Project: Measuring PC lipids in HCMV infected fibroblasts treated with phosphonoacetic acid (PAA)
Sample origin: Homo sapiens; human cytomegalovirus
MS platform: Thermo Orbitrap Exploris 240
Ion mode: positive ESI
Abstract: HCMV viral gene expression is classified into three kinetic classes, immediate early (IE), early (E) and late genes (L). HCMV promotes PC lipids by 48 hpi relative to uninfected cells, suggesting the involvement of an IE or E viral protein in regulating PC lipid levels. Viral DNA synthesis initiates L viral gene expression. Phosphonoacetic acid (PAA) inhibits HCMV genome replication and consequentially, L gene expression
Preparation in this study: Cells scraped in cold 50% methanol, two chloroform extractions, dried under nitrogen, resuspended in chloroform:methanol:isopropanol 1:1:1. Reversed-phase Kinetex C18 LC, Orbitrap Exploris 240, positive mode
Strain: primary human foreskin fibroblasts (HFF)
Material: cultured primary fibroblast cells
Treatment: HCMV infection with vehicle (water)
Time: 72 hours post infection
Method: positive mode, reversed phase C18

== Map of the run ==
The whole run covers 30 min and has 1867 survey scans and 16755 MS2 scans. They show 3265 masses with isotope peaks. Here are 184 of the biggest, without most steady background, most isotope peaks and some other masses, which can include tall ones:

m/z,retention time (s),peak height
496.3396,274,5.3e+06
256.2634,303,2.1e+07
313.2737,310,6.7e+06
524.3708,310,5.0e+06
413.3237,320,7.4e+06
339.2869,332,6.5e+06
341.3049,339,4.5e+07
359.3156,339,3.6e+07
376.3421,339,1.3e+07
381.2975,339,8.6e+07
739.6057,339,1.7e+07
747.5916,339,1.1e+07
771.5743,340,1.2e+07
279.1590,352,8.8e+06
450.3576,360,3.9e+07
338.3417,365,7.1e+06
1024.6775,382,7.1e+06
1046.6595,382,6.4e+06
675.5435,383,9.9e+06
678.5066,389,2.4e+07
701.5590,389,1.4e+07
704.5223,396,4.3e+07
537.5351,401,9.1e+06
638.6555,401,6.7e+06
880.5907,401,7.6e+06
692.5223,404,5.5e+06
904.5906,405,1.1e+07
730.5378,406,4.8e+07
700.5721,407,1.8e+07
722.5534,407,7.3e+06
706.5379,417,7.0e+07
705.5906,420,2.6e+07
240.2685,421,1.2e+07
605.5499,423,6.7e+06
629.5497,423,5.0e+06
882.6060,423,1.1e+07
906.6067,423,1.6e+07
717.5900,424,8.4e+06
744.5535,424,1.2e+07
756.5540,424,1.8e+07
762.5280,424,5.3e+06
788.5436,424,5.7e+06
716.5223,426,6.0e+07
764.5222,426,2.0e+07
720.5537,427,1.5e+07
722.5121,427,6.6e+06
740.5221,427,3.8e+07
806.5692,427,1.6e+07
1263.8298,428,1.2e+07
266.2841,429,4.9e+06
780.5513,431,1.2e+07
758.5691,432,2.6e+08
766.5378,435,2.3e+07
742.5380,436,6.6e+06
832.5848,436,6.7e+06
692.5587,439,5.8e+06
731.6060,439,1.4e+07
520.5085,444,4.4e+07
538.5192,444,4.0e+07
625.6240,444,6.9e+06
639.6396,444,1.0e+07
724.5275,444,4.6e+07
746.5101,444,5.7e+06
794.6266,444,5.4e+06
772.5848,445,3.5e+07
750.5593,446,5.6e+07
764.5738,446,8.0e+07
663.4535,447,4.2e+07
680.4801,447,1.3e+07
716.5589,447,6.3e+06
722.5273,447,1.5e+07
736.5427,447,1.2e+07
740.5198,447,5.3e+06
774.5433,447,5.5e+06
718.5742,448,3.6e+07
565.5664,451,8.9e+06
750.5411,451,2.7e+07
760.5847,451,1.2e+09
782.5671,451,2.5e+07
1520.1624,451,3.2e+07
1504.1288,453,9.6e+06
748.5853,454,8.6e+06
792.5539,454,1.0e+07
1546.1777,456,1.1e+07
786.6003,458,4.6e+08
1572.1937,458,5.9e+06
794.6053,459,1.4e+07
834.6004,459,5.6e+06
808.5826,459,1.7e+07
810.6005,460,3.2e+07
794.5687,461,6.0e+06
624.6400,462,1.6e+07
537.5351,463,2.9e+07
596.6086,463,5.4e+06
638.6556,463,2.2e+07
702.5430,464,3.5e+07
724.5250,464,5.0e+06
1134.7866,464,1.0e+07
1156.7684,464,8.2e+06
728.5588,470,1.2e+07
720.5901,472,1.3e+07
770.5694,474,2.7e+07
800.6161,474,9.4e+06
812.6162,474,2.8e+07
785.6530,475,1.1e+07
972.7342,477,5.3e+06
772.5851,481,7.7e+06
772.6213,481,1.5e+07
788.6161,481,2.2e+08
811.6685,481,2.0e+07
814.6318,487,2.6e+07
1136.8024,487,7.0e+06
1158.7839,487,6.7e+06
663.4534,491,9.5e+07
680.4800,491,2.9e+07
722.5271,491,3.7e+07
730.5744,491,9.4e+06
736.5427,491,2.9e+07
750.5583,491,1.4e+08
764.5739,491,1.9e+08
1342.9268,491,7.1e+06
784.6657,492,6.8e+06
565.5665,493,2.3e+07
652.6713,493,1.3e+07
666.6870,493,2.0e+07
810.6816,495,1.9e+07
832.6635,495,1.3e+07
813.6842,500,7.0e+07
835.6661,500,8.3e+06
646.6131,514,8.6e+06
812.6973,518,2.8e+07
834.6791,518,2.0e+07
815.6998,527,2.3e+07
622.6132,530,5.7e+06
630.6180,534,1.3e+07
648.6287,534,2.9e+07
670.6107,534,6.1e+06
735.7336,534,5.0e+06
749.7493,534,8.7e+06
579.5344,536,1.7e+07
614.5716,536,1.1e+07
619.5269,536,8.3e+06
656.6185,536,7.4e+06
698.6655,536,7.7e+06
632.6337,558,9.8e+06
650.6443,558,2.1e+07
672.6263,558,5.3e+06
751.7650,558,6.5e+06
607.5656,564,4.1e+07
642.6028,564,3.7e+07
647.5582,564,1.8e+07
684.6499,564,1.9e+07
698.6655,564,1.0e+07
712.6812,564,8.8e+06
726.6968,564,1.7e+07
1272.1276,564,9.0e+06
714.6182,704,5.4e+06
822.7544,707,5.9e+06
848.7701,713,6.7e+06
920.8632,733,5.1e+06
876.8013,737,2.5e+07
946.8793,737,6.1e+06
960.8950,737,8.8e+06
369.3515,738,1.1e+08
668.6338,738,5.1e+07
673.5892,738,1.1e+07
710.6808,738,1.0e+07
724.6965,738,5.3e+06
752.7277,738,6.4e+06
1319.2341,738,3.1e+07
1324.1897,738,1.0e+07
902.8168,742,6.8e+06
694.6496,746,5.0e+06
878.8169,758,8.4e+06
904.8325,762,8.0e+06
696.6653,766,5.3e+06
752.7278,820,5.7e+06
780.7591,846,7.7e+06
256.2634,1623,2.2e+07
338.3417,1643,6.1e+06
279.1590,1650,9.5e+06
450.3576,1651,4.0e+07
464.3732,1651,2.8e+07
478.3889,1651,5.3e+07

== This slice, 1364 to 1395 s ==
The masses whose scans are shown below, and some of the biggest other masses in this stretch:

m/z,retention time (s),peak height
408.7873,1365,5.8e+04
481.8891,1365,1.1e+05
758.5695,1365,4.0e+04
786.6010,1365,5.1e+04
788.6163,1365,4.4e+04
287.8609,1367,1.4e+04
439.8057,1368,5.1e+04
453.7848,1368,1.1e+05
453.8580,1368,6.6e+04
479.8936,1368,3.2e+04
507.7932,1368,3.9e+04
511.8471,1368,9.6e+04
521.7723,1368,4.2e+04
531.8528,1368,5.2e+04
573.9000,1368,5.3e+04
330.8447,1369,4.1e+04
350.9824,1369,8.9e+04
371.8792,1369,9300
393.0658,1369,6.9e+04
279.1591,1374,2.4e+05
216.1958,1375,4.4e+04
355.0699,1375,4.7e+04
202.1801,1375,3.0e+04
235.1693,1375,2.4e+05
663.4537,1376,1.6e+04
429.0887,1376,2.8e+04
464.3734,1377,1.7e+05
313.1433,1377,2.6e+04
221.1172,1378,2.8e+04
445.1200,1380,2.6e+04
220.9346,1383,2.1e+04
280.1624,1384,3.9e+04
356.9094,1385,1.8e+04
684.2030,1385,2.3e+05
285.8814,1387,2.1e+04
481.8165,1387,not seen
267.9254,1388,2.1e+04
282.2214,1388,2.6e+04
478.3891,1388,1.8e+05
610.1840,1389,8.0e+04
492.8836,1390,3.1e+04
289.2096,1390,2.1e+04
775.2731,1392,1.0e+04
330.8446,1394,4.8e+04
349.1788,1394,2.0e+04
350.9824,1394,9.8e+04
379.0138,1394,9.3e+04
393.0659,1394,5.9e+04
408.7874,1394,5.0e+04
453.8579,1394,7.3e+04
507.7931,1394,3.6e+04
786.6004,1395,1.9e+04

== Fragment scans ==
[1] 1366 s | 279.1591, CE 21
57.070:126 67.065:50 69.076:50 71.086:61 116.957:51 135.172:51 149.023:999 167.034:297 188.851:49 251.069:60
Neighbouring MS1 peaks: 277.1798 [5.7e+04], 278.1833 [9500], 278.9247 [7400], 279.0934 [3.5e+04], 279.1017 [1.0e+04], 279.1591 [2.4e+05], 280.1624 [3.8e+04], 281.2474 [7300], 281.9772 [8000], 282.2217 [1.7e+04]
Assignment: Tentatively MEHP, CCCCC(CC)COC(=O)c1ccccc1C(=O)O (C16H22O4, [M+H]+). (p = 0.66).
Assigned peaks:
57.070 C4H9+
71.086 C5H11+
149.023 C8H5O3+ loss of C8H18O
167.034 C8H7O4+ loss of C8H16
Possible structures for C16H22O4 [M+H]+ (probability):
0.66 MEHP, CCCCC(CC)COC(=O)c1ccccc1C(=O)O
0.04 Octyl hydrogen phthalate, CCCCCCCCOC(=O)c1ccccc1C(=O)O
0.30 something else

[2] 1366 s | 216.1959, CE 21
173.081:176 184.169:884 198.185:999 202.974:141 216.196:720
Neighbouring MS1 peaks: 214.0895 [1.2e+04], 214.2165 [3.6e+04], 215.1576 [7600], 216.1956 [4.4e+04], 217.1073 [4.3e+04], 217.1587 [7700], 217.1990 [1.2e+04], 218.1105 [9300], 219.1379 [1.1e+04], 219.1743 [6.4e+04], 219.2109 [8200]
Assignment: Ion C12H26NO2+, likely [M+H]+ of C12H25NO2; structure open. (p = 0.90).
Assigned peaks:
184.169 C11H22NO+ loss of CH4O
198.185 C12H24NO+ loss of H2O
216.196 precursor

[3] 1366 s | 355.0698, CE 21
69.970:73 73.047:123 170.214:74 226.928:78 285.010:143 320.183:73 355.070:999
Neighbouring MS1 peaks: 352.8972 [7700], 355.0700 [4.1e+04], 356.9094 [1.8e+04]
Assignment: Reads as siloxane background ion. A better scan would help confirm this. (p = 0.93)

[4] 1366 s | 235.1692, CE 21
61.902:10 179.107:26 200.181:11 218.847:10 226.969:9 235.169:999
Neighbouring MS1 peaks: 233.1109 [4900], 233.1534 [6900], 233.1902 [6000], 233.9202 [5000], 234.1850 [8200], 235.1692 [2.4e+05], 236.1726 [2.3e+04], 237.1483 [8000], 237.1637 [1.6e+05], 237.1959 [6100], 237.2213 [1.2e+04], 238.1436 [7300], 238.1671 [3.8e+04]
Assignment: Ion formula probably C15H23O2+.

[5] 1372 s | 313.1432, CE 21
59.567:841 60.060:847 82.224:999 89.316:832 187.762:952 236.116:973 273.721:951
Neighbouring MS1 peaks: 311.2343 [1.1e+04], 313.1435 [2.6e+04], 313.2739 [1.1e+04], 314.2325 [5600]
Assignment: Ion formula probably C19H21O4+. A better scan would help confirm this. Much of the strong signal is not assigned to this ion.

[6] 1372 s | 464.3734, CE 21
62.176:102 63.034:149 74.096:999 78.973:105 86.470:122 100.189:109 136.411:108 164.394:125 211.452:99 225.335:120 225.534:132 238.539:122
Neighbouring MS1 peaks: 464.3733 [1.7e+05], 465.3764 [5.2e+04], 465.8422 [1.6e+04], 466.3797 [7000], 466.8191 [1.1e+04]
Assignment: Ion formula probably C28H50NO4+. Much of the strong signal is not assigned to this ion.

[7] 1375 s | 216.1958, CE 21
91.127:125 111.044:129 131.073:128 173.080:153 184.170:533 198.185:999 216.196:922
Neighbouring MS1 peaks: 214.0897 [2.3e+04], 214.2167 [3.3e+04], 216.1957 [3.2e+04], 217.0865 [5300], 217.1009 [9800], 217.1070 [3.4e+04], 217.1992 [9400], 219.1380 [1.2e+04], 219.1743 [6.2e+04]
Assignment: Ion C12H26NO2+, likely [M+H]+ of C12H25NO2; structure open. (p = 0.88).
Assigned peaks:
184.170 C11H22NO+ loss of CH4O
198.185 C12H24NO+ loss of H2O
216.196 precursor

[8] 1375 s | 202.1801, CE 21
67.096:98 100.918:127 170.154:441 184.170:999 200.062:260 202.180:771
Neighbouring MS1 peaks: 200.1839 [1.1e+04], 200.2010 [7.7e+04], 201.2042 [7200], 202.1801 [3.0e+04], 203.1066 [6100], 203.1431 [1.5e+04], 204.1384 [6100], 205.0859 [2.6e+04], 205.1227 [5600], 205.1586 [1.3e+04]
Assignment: Ion C11H24NO2+, likely [M+H]+ of C11H23NO2; structure open. (p = 0.75).
Assigned peaks:
170.154 C10H20NO+ loss of CH4O
184.170 C11H22NO+ loss of H2O
202.180 precursor
Possible structures for C11H23NO2 [M+H]+ (probability):
0.30 11-aminoundecanoicacid, NCCCCCCCCCCC(=O)O
0.70 something else

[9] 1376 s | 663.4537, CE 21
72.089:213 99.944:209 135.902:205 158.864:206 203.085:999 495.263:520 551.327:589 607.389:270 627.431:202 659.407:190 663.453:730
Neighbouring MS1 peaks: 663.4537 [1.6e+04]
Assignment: Likely Tris(2,4-di-tert-butylphenyl)phosphate, CC(C)(C)c1ccc(OP(=O)(Oc2ccc(C(C)(C)C)cc2C(C)(C)C)Oc2ccc(C(C)(C)C)cc2C(C)(C)C)c(C(C)(C)C)c1 or a close isomer (C42H63O4P, [M+H]+).

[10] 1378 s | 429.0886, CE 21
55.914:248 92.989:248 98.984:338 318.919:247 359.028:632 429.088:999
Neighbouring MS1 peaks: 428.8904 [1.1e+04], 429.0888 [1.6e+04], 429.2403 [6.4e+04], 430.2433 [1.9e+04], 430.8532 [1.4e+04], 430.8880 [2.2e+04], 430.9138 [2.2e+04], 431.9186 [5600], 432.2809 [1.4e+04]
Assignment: Ion formula probably C25H18O5P+. May be an in-source fragment. The spectrum may be mixed.

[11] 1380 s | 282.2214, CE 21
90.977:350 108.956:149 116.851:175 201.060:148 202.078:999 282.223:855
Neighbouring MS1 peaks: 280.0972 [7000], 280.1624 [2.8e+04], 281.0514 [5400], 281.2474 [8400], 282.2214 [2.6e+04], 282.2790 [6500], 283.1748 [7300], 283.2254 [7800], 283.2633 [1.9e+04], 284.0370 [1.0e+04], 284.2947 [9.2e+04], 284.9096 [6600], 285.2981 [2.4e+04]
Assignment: Ion formula probably C20H28N+. Much of the strong signal is not assigned to this ion.

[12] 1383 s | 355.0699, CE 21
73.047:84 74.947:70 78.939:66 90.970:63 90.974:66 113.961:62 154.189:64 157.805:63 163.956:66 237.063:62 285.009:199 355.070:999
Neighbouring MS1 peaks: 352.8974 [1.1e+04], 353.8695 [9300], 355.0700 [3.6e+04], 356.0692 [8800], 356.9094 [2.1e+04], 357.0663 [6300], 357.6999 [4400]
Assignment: Reads as siloxane background ion. A better scan would help confirm this. (p = 0.93)

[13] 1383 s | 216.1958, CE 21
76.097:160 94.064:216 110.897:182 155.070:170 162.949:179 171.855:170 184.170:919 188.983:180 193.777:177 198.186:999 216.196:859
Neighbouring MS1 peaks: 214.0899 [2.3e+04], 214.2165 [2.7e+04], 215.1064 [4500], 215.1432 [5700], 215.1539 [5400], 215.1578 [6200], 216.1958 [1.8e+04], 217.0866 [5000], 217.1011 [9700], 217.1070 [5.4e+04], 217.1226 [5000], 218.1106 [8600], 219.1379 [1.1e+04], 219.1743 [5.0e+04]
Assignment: Composition C12H26NO2+; not identified further. A better scan would help confirm this. (p = 0.97).
Assigned peaks:
94.064 C6H8N+
184.170 C11H22NO+ loss of CH4O
198.186 C12H24NO+ loss of H2O
216.196 precursor

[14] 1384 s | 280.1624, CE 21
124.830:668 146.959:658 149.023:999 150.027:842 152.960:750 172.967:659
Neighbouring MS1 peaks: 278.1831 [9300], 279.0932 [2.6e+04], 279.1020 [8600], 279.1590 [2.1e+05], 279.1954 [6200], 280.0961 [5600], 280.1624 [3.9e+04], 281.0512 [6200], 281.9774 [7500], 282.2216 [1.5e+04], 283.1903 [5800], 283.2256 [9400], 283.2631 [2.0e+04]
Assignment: Composition C16H23O4+; not identified further. The selected precursor is its M+1 isotope peak.

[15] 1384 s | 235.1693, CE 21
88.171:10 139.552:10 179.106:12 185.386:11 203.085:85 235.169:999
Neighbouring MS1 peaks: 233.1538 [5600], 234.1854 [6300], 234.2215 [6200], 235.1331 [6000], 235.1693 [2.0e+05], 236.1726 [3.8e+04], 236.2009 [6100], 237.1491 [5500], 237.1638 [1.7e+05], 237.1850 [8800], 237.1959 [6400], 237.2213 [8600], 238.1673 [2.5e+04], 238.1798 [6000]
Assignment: Ion formula probably C15H23O2+. A better scan would help confirm this.

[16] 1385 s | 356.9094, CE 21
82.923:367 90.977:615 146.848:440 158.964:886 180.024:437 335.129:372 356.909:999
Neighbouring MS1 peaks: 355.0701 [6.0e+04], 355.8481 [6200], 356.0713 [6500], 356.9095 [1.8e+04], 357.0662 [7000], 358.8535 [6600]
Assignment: Reads as inorganic or metal-containing ion. (p = 0.65)

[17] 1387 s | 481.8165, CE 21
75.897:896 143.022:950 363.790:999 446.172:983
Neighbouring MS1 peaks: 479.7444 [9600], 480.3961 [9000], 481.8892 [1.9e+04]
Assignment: Reads as inorganic or metal-containing ion. A better scan would help confirm this. (p = 0.78)

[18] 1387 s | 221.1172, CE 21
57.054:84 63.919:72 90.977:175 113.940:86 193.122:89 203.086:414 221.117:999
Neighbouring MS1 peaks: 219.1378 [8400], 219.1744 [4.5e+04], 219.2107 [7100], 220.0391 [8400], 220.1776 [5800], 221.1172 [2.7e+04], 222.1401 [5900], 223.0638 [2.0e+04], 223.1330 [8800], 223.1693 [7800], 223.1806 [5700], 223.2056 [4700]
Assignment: Ion formula probably C13H17O3+. May be an in-source fragment.

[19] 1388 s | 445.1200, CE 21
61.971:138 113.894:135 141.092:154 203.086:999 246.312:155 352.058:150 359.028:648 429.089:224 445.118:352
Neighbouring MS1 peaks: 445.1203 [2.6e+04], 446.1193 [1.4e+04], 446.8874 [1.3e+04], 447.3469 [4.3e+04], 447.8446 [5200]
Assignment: Reads as siloxane background ion. A better scan would help confirm this. (p = 0.93)

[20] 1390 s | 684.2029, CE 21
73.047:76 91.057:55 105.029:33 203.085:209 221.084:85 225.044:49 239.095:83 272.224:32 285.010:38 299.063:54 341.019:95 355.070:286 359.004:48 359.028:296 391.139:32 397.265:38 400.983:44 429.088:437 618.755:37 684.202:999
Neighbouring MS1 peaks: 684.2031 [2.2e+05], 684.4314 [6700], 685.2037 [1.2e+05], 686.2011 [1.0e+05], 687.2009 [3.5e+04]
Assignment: Reads as siloxane background ion. (p = 0.95)

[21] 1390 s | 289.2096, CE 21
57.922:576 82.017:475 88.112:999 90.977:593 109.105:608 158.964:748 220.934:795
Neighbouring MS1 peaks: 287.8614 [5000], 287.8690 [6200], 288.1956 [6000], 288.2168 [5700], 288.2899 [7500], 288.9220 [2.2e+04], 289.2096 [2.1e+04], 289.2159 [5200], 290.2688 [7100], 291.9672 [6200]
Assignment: Reads as inorganic or metal-containing ion. A better scan would help confirm this. (p = 0.78) The spectrum may be mixed.

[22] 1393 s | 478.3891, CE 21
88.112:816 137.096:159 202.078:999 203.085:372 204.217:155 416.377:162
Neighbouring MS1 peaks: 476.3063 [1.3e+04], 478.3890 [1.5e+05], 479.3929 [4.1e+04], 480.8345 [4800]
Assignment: Ion formula probably C29H52NO4+.

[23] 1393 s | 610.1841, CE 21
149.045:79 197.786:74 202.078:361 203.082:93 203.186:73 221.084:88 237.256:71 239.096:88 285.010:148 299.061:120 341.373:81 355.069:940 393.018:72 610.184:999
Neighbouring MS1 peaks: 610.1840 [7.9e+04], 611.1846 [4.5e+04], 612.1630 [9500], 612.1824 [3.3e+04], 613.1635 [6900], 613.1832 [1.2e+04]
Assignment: Reads as siloxane background ion. A better scan would help confirm this. (p = 0.93)

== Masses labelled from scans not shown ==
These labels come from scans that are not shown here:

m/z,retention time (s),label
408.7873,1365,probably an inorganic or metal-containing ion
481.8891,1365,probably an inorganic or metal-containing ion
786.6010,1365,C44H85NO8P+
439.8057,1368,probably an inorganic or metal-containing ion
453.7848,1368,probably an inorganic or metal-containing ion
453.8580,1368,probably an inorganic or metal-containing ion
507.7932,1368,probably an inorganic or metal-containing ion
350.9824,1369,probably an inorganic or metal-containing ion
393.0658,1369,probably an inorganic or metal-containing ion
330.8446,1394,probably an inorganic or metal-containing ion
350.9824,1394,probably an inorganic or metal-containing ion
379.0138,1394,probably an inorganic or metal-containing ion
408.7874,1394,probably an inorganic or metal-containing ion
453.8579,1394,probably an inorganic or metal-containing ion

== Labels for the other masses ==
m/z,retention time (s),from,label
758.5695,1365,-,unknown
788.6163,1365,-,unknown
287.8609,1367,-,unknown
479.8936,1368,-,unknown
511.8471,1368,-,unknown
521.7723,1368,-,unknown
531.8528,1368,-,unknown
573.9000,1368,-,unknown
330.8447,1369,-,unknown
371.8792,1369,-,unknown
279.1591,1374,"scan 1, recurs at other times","tentatively MEHP, C16H22O4 [M+H]+, usually a lab contaminant (perhaps background, or a peak's tail)"
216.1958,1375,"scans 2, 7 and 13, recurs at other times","probably C12H25NO2 [M+H]+ (perhaps background, or a peak's tail)"
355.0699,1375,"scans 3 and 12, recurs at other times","probably a siloxane background ion (perhaps background, or a peak's tail)"
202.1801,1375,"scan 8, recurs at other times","probably C11H23NO2 [M+H]+ (perhaps background, or a peak's tail)"
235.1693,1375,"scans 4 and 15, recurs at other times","tentatively C15H23O2+ (perhaps background, or a peak's tail)"
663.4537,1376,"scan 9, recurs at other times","likely Tris(2,4-di-tert-butylphenyl)phosphate or an isomer, C42H63O4P [M+H]+, usually a lab contaminant (perhaps background, or a peak's tail)"
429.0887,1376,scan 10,tentatively C25H18O5P+ (the spectrum may be mixed)
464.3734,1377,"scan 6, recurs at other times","tentatively C28H50NO4+ (the spectrum may be mixed) (perhaps background, or a peak's tail)"
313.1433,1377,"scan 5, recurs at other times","tentatively C19H21O4+ (the spectrum may be mixed) (perhaps background, or a peak's tail)"
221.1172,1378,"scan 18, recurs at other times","tentatively C13H17O3+ (perhaps background, or a peak's tail)"
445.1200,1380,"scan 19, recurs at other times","probably a siloxane background ion (perhaps background, or a peak's tail)"
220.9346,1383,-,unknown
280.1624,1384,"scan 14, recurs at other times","perhaps an isotope peak of C16H23O4+ (perhaps background, or a peak's tail)"
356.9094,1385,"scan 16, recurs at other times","probably an inorganic or metal-containing ion (perhaps background, or a peak's tail)"
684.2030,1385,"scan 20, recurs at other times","probably a siloxane background ion (perhaps background, or a peak's tail)"
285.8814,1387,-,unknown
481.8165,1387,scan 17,"probably an inorganic or metal-containing ion (not in the survey scan, so doubtful)"
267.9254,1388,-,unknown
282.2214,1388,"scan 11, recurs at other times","tentatively C20H28N+ (the spectrum may be mixed) (perhaps background, or a peak's tail)"
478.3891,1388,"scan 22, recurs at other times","tentatively C29H52NO4+ (perhaps background, or a peak's tail)"
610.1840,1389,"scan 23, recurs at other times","probably a siloxane background ion (perhaps background, or a peak's tail)"
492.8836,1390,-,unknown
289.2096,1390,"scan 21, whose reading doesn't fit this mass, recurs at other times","unknown (perhaps background, or a peak's tail)"
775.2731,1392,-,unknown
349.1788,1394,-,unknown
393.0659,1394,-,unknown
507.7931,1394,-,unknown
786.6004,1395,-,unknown